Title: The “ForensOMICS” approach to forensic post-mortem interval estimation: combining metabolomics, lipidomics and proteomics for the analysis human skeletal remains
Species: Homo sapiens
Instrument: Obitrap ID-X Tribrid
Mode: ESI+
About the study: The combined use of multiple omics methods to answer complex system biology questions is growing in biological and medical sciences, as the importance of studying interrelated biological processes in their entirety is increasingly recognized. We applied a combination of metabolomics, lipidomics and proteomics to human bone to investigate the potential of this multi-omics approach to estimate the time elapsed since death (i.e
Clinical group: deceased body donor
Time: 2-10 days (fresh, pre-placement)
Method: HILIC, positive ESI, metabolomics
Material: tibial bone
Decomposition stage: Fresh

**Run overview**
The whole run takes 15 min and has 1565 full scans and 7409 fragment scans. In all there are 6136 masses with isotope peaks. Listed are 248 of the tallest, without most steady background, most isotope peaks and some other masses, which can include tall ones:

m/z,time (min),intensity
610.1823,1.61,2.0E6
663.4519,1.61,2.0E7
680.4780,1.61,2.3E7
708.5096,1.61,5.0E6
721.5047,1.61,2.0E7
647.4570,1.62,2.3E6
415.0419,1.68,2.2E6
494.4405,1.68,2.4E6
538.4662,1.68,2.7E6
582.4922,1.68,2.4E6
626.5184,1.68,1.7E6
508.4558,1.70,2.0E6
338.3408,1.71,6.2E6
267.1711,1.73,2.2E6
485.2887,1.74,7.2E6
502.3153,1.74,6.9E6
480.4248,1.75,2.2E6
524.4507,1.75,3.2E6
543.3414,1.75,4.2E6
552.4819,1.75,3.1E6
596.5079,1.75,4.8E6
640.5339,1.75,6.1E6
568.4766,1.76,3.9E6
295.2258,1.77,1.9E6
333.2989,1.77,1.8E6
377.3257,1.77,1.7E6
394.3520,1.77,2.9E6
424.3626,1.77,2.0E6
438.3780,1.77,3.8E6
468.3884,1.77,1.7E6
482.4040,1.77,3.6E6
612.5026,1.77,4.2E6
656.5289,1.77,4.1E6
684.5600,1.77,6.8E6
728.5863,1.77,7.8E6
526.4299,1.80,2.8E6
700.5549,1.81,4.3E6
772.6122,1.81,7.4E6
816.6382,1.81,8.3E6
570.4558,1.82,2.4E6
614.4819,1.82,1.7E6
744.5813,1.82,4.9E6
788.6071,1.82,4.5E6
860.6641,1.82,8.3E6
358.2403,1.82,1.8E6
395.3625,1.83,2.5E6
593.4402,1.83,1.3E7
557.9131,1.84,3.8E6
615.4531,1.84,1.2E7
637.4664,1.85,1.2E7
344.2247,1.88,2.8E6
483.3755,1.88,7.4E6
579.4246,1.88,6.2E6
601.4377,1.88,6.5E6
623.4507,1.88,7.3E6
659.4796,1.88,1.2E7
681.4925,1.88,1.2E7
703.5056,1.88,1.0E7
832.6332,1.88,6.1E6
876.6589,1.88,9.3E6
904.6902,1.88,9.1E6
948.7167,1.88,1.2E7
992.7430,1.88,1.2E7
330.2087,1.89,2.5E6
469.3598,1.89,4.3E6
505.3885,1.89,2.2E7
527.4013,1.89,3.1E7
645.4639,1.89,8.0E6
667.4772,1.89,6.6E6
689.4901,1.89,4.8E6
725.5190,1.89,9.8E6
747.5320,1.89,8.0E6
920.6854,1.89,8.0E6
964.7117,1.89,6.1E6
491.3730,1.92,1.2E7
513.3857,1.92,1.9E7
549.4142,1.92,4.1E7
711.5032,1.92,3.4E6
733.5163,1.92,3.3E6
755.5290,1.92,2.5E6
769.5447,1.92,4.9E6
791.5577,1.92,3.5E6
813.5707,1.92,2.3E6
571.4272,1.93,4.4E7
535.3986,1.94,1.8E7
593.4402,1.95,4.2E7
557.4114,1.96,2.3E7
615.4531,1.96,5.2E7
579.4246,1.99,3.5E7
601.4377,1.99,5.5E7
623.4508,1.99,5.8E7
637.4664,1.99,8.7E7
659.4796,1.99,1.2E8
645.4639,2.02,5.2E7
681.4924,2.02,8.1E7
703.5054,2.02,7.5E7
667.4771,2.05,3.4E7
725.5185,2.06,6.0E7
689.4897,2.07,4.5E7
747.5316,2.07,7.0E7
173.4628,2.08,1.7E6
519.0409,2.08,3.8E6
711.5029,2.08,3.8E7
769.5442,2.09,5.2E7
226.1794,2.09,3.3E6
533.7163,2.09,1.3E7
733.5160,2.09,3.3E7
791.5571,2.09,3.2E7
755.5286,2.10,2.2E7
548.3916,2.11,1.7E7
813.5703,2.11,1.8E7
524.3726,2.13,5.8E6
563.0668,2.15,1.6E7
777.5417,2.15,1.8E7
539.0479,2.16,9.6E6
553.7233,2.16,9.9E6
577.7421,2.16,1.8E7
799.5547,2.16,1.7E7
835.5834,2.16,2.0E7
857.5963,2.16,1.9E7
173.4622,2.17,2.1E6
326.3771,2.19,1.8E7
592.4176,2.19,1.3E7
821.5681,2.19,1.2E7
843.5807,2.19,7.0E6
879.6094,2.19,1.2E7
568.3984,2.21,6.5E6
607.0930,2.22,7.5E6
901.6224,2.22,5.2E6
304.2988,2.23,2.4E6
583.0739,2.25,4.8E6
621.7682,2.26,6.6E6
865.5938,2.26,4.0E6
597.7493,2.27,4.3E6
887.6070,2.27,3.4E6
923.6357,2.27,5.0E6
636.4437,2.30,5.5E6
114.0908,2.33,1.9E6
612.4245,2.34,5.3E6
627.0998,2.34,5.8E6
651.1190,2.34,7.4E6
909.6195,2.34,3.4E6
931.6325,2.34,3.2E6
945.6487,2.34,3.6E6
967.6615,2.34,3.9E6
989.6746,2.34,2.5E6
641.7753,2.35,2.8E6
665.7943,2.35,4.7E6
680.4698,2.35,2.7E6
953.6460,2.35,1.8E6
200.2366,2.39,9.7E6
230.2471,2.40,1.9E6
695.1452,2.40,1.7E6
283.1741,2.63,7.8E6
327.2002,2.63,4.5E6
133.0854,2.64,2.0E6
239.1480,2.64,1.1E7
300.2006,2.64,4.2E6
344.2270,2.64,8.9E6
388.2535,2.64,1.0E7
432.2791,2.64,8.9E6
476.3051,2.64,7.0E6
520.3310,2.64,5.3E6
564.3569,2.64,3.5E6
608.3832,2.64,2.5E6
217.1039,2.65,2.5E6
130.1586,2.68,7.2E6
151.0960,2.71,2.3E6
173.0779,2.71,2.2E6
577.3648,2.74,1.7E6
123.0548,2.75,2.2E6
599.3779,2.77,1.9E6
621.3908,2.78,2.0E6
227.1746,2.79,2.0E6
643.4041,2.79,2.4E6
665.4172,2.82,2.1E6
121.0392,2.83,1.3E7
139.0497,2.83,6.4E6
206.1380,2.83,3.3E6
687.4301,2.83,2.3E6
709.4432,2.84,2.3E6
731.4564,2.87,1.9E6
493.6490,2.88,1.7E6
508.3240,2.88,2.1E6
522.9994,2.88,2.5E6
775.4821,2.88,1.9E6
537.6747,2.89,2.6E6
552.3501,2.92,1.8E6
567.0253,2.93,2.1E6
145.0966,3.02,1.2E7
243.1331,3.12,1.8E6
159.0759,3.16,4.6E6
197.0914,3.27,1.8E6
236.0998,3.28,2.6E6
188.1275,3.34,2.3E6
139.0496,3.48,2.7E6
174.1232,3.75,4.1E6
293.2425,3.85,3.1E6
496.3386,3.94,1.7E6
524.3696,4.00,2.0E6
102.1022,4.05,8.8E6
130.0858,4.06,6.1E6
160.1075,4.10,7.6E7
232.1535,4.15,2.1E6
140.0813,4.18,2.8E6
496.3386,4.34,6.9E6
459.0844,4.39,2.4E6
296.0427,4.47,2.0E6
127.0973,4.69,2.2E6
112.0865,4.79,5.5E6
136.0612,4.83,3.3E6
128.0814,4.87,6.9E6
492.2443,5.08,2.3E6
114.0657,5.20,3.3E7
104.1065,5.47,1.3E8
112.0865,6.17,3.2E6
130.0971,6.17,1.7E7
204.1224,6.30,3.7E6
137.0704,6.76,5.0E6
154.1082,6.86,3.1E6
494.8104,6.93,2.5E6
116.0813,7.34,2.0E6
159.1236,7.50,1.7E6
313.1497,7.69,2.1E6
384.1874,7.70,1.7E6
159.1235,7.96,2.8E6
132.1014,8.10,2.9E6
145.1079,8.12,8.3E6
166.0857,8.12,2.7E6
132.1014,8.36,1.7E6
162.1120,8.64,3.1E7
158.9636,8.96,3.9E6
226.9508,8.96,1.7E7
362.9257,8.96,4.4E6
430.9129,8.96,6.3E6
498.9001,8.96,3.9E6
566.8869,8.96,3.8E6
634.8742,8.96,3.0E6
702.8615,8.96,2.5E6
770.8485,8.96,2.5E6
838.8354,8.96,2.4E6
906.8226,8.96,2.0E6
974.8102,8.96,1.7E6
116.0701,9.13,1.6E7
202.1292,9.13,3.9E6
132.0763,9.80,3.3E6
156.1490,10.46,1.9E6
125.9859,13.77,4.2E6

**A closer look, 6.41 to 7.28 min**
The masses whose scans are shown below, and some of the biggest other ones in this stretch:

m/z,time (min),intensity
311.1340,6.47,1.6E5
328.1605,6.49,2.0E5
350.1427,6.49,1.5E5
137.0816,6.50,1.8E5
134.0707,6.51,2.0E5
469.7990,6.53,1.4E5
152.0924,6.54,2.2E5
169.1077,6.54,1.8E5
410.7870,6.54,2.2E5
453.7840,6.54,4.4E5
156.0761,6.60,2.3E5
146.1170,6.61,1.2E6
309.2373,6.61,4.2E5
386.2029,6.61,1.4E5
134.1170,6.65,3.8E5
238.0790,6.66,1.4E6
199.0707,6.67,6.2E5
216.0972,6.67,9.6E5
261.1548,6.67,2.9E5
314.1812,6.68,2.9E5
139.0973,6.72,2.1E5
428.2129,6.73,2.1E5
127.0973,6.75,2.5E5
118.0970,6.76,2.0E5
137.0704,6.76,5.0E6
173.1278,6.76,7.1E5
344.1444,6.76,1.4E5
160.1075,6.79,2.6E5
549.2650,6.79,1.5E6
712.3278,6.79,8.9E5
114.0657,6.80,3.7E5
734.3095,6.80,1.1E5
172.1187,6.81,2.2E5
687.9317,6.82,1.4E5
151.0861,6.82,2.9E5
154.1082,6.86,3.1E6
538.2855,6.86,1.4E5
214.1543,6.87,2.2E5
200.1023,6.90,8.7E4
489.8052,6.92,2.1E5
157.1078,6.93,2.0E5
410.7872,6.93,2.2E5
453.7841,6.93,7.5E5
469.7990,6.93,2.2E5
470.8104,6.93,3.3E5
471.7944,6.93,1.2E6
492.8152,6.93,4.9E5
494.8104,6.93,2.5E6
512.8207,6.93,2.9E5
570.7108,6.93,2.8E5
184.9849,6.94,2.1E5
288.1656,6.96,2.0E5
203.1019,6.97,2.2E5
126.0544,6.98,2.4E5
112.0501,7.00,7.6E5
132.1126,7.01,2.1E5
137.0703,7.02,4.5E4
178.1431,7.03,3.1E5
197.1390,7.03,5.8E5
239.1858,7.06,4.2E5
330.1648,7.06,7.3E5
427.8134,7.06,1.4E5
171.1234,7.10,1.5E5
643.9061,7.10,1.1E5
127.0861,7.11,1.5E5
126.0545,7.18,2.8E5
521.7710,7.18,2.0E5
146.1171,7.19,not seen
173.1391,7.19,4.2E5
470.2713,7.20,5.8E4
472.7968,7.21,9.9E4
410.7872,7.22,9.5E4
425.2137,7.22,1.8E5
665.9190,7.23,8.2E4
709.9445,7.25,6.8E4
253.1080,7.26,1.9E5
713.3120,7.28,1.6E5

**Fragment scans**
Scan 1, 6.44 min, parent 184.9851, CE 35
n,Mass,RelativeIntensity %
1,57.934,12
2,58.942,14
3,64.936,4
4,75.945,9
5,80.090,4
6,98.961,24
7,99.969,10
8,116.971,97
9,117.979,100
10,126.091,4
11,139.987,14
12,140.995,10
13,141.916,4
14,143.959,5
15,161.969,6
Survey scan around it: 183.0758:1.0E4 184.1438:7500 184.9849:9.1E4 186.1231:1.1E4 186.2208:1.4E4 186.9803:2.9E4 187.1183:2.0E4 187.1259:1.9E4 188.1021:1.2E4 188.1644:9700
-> Likely inorganic or metal-containing ion. Estimated probability 0.80.

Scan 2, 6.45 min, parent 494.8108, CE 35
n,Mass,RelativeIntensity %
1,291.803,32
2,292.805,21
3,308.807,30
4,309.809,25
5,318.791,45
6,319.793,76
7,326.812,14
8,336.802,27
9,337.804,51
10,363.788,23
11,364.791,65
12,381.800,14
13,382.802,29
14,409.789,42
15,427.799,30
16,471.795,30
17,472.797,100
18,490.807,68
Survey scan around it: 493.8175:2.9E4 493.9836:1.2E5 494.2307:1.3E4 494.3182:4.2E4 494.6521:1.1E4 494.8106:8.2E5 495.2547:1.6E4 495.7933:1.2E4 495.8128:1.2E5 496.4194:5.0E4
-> Likely inorganic or metal-containing ion. Estimated probability 0.80.

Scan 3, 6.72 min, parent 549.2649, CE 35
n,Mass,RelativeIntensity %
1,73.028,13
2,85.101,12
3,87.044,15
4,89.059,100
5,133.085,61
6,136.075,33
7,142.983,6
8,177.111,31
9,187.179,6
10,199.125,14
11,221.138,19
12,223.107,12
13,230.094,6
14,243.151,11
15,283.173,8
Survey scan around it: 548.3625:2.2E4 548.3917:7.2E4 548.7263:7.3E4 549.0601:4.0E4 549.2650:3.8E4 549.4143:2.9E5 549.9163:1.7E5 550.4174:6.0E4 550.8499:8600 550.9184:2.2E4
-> Tentative composition C25H37N6O8+. Estimated probability 0.82. The spectrum may be mixed.
Peak formulas, by exact mass:
- 73.028: C3H5O2+
- 85.101: C6H13+
- 87.044: C4H7O2+
- 89.059: C4H9O2+
- 133.085: C6H13O3+
- 136.075: C8H10NO+
- 177.111: C8H17O4+
- 187.179: C10H23N2O+
- 223.107: C11H15N2O3+
- 283.173: C12H27O7+

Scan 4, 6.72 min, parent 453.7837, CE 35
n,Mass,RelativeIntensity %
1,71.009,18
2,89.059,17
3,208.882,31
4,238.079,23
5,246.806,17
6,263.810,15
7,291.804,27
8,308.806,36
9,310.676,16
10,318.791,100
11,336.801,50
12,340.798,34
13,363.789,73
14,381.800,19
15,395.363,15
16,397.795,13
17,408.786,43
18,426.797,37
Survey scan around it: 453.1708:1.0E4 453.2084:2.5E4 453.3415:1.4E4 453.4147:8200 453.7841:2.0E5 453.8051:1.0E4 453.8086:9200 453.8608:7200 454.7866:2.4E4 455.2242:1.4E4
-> Likely inorganic or metal-containing ion. A better scan would help confirm this. Estimated probability 0.78.

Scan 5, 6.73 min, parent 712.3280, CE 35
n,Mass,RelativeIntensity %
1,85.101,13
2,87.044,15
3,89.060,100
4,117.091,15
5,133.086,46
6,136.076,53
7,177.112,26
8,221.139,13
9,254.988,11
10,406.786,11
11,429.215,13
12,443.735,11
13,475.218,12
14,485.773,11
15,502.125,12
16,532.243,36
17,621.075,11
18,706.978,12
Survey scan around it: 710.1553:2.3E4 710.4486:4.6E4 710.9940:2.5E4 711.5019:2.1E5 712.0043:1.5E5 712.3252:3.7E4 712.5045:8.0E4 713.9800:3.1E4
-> Ion C34H46N7O10+, likely [M+H]+ of C34H45N7O10; structure open. A better scan would help confirm this. Estimated probability 0.82. The spectrum may be mixed.
Peak formulas, by exact mass:
- 85.101: C6H13+
- 87.044: C4H7O2+
- 117.091: C6H13O2+
- 136.076: C8H10NO+
- 429.215: C27H29N2O3+

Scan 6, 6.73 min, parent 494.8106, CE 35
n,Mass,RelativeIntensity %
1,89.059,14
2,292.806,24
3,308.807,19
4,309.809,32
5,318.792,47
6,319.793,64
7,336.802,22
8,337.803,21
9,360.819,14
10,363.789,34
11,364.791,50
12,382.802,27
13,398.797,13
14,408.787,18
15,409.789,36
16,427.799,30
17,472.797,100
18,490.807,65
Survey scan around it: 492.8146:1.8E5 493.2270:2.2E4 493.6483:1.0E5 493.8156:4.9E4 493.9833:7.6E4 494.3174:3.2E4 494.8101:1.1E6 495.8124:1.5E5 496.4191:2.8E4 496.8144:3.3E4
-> Likely inorganic or metal-containing ion. Estimated probability 0.80.

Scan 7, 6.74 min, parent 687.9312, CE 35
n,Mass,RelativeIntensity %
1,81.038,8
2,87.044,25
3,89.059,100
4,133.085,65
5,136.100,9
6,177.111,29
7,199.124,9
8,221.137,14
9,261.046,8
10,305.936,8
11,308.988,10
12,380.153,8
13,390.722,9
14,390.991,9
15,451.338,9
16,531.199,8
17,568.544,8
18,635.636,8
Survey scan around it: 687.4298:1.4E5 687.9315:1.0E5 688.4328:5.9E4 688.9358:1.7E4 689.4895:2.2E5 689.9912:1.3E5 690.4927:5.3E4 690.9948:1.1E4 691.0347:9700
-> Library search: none. Formula: undetermined. The spectrum may be mixed.

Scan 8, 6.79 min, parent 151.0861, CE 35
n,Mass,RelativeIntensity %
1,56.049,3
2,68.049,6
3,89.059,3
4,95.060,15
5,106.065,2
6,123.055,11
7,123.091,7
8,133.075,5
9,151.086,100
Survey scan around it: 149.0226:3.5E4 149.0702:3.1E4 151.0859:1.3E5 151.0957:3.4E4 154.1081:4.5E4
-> Composition C8H11N2O+; not identified further. Estimated probability 1.00.
Peak formulas, by exact mass:
- 56.049: C3H6N+ (loss of C5H5NO)
- 68.049: C4H6N+ (loss of C4H5NO)
- 95.060: C5H7N2+ (loss of C3H4O)
- 106.065: C7H8N+ (loss of CH3NO)
- 123.055: C6H7N2O+ (loss of C2H4)
- 123.091: C7H11N2+ (loss of CO)
- 133.075: C8H9N2+ (loss of H2O)
- 151.086: C8H11N2O+ (precursor)
Ranked candidates for C8H10N2O [M+H]+:
- 7,8-Dihydro-3-methylpyrrolo[1,2-a]pyrimidin-2(6H)-one, Cc1cn2c(nc1=O)CCC2, p=10%
- not listed, p=90%

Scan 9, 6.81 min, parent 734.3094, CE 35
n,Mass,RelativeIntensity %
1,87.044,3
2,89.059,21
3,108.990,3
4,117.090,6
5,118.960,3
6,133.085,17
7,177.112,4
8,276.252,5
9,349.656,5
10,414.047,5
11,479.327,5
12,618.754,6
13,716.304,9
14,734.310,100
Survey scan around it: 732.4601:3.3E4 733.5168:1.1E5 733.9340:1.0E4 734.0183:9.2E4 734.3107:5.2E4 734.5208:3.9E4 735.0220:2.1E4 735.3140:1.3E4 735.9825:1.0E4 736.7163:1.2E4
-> Comes out with scan 5, and together they fit one molecule, C34H45N7O10, as [M+H]+ there and [M+Na]+ here. That would make the ion C34H45N7NaO10+.
Peak formulas, by exact mass:
- 87.044: C4H7O2+
- 117.090: C6H13O2+
- 276.252: C15H34NO3+
- 734.310: C34H45N7NaO10+ (precursor)

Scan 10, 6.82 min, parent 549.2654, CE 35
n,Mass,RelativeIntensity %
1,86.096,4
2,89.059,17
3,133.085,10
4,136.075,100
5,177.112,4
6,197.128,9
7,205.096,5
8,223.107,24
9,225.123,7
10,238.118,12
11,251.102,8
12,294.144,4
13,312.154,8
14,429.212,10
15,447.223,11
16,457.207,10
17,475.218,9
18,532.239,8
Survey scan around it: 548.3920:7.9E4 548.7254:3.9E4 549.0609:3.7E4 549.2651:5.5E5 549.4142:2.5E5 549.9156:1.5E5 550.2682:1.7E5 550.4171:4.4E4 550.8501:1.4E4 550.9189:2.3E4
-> Ion C25H37N6O8+, likely [M+H]+ of C25H36N6O8; structure open. Estimated probability 0.91.
Peak formulas, by exact mass:
- 86.096: C5H12N+
- 89.059: C4H9O2+
- 133.085: C6H13O3+
- 136.075: C8H10NO+
- 177.112: C8H17O4+
- 197.128: C10H17N2O2+
- 205.096: C11H13N2O2+
- 223.107: C11H15N2O3+
- 225.123: C11H17N2O3+
- 238.118: C11H16N3O3+
- 312.154: C14H22N3O5+
- 457.207: C23H29N4O6+ (loss of C2H8N2O2)
- 532.239: C25H34N5O8+ (loss of NH3)

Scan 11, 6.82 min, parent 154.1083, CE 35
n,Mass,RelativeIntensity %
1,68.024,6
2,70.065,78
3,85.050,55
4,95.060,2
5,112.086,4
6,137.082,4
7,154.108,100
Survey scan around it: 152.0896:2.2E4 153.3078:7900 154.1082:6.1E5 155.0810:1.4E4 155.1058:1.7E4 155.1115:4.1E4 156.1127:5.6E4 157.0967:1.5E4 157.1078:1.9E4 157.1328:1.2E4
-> Ion C6H12N5+, likely [M+H]+ of C6H11N5; structure open. Estimated probability 0.99.
Peak formulas, by exact mass:
- 70.065: C4H8N+ (loss of C2H4N4)
- 112.086: C5H10N3+ (loss of CH2N2)
- 137.082: C6H9N4+ (loss of NH3)
- 154.108: C6H12N5+ (precursor)
Ranked candidates for C6H11N5 [M+H]+:
- 6-propyl-1,3,5-triazine-2,4-diamine, CCCc1nc(N)nc(N)n1, p=6%
- 6-propan-2-yl-1,3,5-triazine-2,4-diamine, CC(C)c1nc(N)nc(N)n1, p=5%
- not listed, p=89%

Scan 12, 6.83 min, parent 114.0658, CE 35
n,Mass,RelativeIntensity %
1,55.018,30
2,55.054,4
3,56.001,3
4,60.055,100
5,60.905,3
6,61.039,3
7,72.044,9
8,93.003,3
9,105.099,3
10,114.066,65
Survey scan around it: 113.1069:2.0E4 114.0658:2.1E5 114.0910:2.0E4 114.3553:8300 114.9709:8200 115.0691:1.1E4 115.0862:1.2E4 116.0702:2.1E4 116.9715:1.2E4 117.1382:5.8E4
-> Ion C4H8N3O+, likely [M+H]+ of C4H7N3O; structure open. Estimated probability 0.98.
Peak formulas, by exact mass:
- 55.018: C3H3O+ (loss of CH5N3)
- 72.044: C3H6NO+ (loss of CH2N2)
- 114.066: C4H8N3O+ (precursor)
Ranked candidates for C4H7N3O [M+H]+:
- N-(diaminomethylidene)prop-2-enamide, C=CC(=O)N=C(N)N, p=25%
- not listed, p=75%

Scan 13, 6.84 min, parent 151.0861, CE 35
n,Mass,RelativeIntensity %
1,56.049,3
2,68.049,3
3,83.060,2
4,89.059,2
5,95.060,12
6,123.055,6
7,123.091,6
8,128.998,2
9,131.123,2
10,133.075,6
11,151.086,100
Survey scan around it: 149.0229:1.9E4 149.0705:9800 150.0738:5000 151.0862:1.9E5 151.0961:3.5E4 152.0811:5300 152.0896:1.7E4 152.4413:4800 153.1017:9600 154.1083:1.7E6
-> Composition C8H11N2O+; not identified further. Estimated probability 1.00.
Peak formulas, by exact mass:
- 56.049: C3H6N+ (loss of C5H5NO)
- 68.049: C4H6N+ (loss of C4H5NO)
- 83.060: C4H7N2+ (loss of C4H4O)
- 95.060: C5H7N2+ (loss of C3H4O)
- 123.055: C6H7N2O+ (loss of C2H4)
- 123.091: C7H11N2+ (loss of CO)
- 133.075: C8H9N2+ (loss of H2O)
- 151.086: C8H11N2O+ (precursor)

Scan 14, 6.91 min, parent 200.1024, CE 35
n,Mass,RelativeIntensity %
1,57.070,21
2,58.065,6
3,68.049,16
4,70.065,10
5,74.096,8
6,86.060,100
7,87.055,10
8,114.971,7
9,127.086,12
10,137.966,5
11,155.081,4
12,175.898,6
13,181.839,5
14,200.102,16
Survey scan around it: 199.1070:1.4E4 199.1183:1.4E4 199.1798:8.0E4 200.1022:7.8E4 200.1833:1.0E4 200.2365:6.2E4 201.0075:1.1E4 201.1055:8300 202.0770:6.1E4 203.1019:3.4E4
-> Ion C8H14N3O3+, likely [M+H]+ of C8H13N3O3; structure open. Estimated probability 0.84.
Peak formulas, by exact mass:
- 57.070: C4H9+ (loss of C4H5N3O3)
- 58.065: C3H8N+ (loss of C5H6N2O3)
- 68.049: C4H6N+ (loss of C4H8N2O3)
- 70.065: C4H8N+ (loss of C4H6N2O3)
- 74.096: C4H12N+ (loss of C4H2N2O3)
- 86.060: C4H8NO+ (loss of C4H6N2O2)
- 87.055: C3H7N2O+ (loss of C5H7NO2)
- 127.086: C6H11N2O+ (loss of C2H3NO2)
- 155.081: C7H11N2O2+ (loss of CH3NO)
- 200.102: C8H14N3O3+ (precursor)

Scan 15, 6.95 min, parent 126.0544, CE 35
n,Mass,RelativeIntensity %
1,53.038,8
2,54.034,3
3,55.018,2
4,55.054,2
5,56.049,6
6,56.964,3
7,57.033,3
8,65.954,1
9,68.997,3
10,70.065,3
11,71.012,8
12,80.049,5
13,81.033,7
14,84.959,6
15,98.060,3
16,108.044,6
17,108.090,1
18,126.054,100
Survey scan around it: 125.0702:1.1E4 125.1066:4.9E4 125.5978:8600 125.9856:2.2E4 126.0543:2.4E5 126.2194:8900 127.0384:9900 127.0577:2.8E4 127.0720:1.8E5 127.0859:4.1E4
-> Ion C6H8NO2+, likely [M+H]+ of C6H7NO2; structure open. Estimated probability 0.97.
Peak formulas, by exact mass:
- 53.038: C4H5+ (loss of C2H3NO2)
- 54.034: C3H4N+ (loss of C3H4O2)
- 55.018: C3H3O+ (loss of C3H5NO)
- 55.054: C4H7+ (loss of C2HNO2)
- 56.049: C3H6N+ (loss of C3H2O2)
- 57.033: C3H5O+ (loss of C3H3NO)
- 68.997: C3HO2+ (loss of C3H7N)
- 70.065: C4H8N+ (loss of C2O2)
- 71.012: C3H3O2+ (loss of C3H5N)
- 80.049: C5H6N+ (loss of CH2O2)
- 81.033: C5H5O+ (loss of CH3NO)
- 98.060: C5H8NO+ (loss of CO)
- 108.044: C6H6NO+ (loss of H2O)
- 126.054: C6H8NO2+ (precursor)
Ranked candidates for C6H7NO2 [M+H]+:
- 2-methyl-4H-1,4-oxazepin-5-one, CC1=CNC(=O)C=CO1, p=6%
- Cc1occc(=O)c1N (in silico), p=4%
- Cc1c(N)occc1=O (in silico), p=3%
- not listed, p=87%

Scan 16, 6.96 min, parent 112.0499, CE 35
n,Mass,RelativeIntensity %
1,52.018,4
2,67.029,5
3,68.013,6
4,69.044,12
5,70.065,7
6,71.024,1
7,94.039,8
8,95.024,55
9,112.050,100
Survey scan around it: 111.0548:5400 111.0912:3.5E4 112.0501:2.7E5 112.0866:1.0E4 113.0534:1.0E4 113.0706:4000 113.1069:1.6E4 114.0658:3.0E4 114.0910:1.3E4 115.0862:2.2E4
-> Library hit: Cytosine; C4H5N3O; [M+H]+; Nc1ccnc(=O)[nH]1.
Peak formulas, by exact mass:
- 52.018: C3H2N+ (loss of CH4N2O)
- 67.029: C3H3N2+ (loss of CH3NO)
- 68.013: C3H2NO+ (loss of CH4N2)
- 69.044: C3H5N2+ (loss of HNCO)
- 71.024: C2H3N2O+ (loss of C2H3N)
- 94.039: C4H4N3+ (loss of H2O)
- 95.024: C4H3N2O+ (loss of NH3)
- 112.050: C4H6N3O+ (precursor)

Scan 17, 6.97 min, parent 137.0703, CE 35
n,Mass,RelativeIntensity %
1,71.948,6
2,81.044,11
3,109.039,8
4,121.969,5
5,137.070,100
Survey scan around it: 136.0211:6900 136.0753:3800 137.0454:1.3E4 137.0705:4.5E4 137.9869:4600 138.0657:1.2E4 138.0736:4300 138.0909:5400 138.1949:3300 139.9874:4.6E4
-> Composition C7H9N2O+; not identified further. Estimated probability 0.99.
Peak formulas, by exact mass:
- 81.044: C4H5N2+ (loss of C3H4O)
- 109.039: C5H5N2O+ (loss of C2H4)
- 137.070: C7H9N2O+ (precursor)

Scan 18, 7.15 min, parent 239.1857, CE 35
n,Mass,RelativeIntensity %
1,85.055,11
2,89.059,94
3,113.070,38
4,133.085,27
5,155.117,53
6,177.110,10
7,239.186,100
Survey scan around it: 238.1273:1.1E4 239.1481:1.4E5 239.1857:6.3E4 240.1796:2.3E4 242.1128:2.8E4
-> Tentative composition C12H23N4O+. A better scan would help confirm this. The spectrum may be mixed.

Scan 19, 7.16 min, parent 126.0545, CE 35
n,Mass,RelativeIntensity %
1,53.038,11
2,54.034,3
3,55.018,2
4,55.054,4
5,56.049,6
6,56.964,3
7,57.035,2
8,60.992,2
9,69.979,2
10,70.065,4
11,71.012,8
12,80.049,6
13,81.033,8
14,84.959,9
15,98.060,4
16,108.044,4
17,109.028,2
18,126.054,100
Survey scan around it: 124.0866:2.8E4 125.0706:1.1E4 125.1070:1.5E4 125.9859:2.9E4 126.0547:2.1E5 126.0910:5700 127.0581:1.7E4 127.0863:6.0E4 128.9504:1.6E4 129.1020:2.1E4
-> Ion C6H8NO2+, likely [M+H]+ of C6H7NO2; structure open. Estimated probability 0.78.
Peak formulas, by exact mass:
- 53.038: C4H5+ (loss of C2H3NO2)
- 54.034: C3H4N+ (loss of C3H4O2)
- 55.018: C3H3O+ (loss of C3H5NO)
- 55.054: C4H7+ (loss of C2HNO2)
- 56.049: C3H6N+ (loss of C3H2O2)
- 70.065: C4H8N+ (loss of C2O2)
- 71.012: C3H3O2+ (loss of C3H5N)
- 80.049: C5H6N+ (loss of CH2O2)
- 81.033: C5H5O+ (loss of CH3NO)
- 98.060: C5H8NO+ (loss of CO)
- 108.044: C6H6NO+ (loss of H2O)
- 109.028: C6H5O2+ (loss of NH3)
- 126.054: C6H8NO2+ (precursor)
Ranked candidates for C6H7NO2 [M+H]+:
- 7-methyl-4H-1,4-oxazepin-5-one, CC1=CC(=O)NC=CO1, p=9%
- 2-methyl-4H-1,4-oxazepin-5-one, CC1=CNC(=O)C=CO1, p=6%
- Cc1occc(=O)c1N (in silico), p=4%
- 2-methyl-1,4-oxazepin-6-ol, CC1=CN=CC(O)=CO1, p=3%
- Cc1c(N)occc1=O (in silico), p=3%
- not listed, p=75%

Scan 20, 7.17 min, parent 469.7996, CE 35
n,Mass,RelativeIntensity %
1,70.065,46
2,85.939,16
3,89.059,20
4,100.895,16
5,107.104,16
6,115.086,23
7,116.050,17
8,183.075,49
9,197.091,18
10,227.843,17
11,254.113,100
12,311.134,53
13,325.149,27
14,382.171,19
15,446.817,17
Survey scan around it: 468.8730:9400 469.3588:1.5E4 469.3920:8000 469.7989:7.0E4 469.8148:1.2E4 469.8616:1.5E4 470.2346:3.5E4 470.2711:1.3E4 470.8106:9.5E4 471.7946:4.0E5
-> Likely inorganic or metal-containing ion. A better scan would help confirm this. Estimated probability 0.78. The spectrum may be mixed.

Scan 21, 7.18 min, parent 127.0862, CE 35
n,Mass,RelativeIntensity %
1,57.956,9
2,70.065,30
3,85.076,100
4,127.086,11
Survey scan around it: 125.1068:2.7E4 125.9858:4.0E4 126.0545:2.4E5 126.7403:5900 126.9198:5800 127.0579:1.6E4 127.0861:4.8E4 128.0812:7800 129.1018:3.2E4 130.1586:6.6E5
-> Ion C6H11N2O+, likely [M+H]+ of C6H10N2O; structure open. Estimated probability 0.85.
Peak formulas, by exact mass:
- 70.065: C4H8N+ (loss of C2H3NO)
- 85.076: C4H9N2+ (loss of C2H2O)
- 127.086: C6H11N2O+ (precursor)

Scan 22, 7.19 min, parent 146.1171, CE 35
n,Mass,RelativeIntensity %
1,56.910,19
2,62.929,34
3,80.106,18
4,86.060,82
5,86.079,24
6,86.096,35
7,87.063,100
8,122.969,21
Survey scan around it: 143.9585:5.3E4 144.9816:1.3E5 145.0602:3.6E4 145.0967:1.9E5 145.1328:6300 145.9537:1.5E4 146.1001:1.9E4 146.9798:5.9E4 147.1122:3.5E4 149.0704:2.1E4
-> Composition C7H16NO2+; not identified further. Some main peaks are unassigned, so the spectrum may be mixed.

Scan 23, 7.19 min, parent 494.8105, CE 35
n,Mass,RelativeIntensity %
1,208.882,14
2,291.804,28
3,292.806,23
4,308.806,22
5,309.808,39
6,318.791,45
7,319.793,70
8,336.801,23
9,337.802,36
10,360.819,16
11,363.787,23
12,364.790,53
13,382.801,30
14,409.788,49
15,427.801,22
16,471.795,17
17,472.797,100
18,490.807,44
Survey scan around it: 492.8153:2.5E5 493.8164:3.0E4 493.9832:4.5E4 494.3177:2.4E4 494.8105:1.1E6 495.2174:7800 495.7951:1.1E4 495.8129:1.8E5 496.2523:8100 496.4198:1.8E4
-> Likely inorganic or metal-containing ion. Estimated probability 0.80.

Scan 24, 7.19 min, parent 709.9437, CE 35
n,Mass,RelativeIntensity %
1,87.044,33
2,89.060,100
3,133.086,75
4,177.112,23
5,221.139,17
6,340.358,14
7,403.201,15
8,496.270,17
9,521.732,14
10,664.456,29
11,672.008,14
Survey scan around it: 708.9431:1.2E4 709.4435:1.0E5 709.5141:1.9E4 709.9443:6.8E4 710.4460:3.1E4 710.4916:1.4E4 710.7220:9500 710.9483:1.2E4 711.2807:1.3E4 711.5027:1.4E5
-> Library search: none. Formula: undetermined. The spectrum may be mixed.

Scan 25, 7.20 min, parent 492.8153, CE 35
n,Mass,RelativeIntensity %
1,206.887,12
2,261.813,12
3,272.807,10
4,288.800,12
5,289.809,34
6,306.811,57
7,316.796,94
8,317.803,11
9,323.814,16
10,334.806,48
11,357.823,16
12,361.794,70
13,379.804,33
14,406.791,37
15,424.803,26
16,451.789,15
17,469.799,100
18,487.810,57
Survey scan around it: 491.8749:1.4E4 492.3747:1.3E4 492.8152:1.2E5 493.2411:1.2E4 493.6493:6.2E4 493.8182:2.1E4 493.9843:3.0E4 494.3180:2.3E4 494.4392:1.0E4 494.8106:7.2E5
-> Likely inorganic or metal-containing ion. Estimated probability 0.80.

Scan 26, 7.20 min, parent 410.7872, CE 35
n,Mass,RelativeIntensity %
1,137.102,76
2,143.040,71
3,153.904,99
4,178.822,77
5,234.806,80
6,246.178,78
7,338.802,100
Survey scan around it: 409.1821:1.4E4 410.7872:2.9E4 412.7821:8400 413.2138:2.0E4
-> Likely inorganic or metal-containing ion. A better scan would help confirm this. Estimated probability 0.78.

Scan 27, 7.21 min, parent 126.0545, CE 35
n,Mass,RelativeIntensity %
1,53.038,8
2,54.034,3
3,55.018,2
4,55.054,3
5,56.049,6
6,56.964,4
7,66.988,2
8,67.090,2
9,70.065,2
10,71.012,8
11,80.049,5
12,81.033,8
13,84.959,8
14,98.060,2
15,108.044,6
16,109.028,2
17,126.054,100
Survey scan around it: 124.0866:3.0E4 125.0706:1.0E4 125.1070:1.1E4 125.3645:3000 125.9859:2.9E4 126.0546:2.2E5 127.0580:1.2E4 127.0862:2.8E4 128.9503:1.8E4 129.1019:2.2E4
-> Ion C6H8NO2+, likely [M+H]+ of C6H7NO2; structure open. Estimated probability 0.76.
Peak formulas, by exact mass:
- 53.038: C4H5+ (loss of C2H3NO2)
- 54.034: C3H4N+ (loss of C3H4O2)
- 55.018: C3H3O+ (loss of C3H5NO)
- 55.054: C4H7+ (loss of C2HNO2)
- 56.049: C3H6N+ (loss of C3H2O2)
- 70.065: C4H8N+ (loss of C2O2)
- 71.012: C3H3O2+ (loss of C3H5N)
- 80.049: C5H6N+ (loss of CH2O2)
- 81.033: C5H5O+ (loss of CH3NO)
- 98.060: C5H8NO+ (loss of CO)
- 108.044: C6H6NO+ (loss of H2O)
- 109.028: C6H5O2+ (loss of NH3)
- 126.054: C6H8NO2+ (precursor)
Ranked candidates for C6H7NO2 [M+H]+:
- 2-methyl-4H-1,4-oxazepin-5-one, CC1=CNC(=O)C=CO1, p=5%
- 5-hydroxy-2-methyl-3H-pyridin-4-one, CC1=NC=C(O)C(=O)C1, p=4%
- 5-hydroxy-6-methyl-3H-pyridin-4-one, CC1=C(O)C(=O)CC=N1, p=3%
- not listed, p=88%

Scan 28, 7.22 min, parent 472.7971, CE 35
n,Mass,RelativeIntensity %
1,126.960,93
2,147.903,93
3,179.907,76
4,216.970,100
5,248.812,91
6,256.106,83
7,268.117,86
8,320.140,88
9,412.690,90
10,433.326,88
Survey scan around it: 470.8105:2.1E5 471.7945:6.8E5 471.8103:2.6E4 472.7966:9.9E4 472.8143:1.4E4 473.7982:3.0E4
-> Likely inorganic or metal-containing ion. Estimated probability 0.65.

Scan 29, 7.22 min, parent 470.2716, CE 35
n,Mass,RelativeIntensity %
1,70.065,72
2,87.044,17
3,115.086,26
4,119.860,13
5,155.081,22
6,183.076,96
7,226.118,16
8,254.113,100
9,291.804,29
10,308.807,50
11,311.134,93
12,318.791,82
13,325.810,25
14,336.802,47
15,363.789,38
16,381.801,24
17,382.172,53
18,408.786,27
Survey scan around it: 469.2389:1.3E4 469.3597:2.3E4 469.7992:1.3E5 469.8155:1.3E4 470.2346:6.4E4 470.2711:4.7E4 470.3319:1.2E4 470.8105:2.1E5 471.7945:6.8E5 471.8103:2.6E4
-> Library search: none. Formula: undetermined. The spectrum may be mixed.

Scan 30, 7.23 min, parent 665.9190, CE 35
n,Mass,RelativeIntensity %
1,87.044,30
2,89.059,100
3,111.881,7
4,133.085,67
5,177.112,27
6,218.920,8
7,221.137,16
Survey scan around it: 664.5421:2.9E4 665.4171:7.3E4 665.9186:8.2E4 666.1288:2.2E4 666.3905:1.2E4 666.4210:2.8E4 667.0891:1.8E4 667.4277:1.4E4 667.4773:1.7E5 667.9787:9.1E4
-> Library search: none. Formula: undetermined. The spectrum may be mixed.

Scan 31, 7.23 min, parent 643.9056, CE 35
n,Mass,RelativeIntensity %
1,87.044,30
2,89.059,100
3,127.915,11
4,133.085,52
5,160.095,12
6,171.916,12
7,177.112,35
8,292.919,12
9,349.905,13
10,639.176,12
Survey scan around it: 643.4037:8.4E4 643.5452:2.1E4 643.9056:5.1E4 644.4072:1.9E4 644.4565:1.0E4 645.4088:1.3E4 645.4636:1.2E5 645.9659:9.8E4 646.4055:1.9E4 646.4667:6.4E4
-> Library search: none. Formula: undetermined. The spectrum may be mixed.

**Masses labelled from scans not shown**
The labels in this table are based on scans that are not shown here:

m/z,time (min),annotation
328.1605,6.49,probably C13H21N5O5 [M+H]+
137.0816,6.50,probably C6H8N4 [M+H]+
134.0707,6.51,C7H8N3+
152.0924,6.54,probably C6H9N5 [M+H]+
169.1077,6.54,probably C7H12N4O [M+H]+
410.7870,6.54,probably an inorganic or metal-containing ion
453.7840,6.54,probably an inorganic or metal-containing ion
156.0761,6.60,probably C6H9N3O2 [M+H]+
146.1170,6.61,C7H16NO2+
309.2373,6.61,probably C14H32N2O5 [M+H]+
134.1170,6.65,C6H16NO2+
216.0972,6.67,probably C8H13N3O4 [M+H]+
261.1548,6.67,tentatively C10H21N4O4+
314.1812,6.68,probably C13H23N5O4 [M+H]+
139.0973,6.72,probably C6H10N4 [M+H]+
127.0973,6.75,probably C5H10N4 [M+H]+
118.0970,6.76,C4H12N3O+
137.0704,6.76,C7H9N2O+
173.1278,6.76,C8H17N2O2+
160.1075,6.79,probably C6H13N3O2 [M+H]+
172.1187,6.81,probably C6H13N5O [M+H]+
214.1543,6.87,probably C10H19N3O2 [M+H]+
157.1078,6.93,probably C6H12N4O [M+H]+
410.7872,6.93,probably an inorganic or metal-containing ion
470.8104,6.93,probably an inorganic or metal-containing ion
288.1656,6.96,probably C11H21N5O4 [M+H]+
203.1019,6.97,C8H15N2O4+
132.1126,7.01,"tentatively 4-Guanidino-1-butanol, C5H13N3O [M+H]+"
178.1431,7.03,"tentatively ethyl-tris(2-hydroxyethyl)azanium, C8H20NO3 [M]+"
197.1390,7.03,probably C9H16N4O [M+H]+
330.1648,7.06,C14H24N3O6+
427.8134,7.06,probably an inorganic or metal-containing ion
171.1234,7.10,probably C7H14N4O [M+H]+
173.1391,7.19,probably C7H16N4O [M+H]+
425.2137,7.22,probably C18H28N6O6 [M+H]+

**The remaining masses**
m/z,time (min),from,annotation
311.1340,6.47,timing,probably [M+H-NH3]+ of the molecule that gives 328.1605 (C13H21N5O5)
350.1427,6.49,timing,probably [M+Na]+ of the molecule that gives 328.1605 (C13H21N5O5)
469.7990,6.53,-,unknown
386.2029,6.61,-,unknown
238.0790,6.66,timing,probably [M+Na]+ of the molecule that gives 216.0972 (C8H13N3O4)
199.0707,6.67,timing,probably [M+H-NH3]+ of the molecule that gives 216.0972 (C8H13N3O4)
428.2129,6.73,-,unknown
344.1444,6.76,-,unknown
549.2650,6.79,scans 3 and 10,probably C25H36N6O8 [M+H]+
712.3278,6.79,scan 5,probably C34H45N7O10 [M+H]+ (the spectrum may be mixed)
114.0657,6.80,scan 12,probably C4H7N3O [M+H]+
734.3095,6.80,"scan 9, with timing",probably [M+Na]+ of the molecule that gives 712.3278 (C34H45N7O10)
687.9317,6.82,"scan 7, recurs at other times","unknown (perhaps background, or a peak's tail)"
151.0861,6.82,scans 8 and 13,C8H11N2O+
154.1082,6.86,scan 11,probably C6H11N5 [M+H]+
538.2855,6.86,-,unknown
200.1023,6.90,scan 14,probably C8H13N3O3 [M+H]+
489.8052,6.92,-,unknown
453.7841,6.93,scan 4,probably an inorganic or metal-containing ion
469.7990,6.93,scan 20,probably an inorganic or metal-containing ion
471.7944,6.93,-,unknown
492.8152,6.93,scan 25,probably an inorganic or metal-containing ion
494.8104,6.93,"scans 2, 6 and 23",probably an inorganic or metal-containing ion
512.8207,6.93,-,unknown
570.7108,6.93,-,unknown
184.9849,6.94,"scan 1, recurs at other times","probably an inorganic or metal-containing ion (perhaps background, or a peak's tail)"
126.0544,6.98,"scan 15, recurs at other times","probably C6H7NO2 [M+H]+ (perhaps background, or a peak's tail)"
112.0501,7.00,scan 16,"putatively Cytosine, C4H5N3O [M+H]+"
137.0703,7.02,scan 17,C7H9N2O+
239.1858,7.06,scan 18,tentatively C12H23N4O+ (the spectrum may be mixed)
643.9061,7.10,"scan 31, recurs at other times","unknown (perhaps background, or a peak's tail)"
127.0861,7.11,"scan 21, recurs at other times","probably C6H10N2O [M+H]+ (perhaps background, or a peak's tail)"
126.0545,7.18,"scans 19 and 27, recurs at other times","probably C6H7NO2 [M+H]+ (perhaps background, or a peak's tail)"
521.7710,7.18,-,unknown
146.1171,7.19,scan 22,"probably C7H16NO2+ (the spectrum may be mixed) (not in the survey scan, so doubtful)"
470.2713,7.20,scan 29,unknown
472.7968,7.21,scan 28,probably an inorganic or metal-containing ion
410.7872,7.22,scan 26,probably an inorganic or metal-containing ion
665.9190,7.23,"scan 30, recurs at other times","unknown (perhaps background, or a peak's tail)"
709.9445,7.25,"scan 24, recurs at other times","unknown (perhaps background, or a peak's tail)"
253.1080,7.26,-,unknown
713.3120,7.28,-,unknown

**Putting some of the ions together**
- At 6.49 min, 3 masses probably come from one molecule, C13H21N5O5: 328.1605 [M+H]+, 350.1427 [M+Na]+ and 311.1340 [M+H-NH3]+.
- At 6.67 min, 3 masses probably come from one molecule, C8H13N3O4: 216.0972 [M+H]+, 238.0790 [M+Na]+ and 199.0707 [M+H-NH3]+.
- At 6.79 min, 2 masses probably come from one molecule, C34H45N7O10: 712.3278 [M+H]+ and 734.3095 [M+Na]+.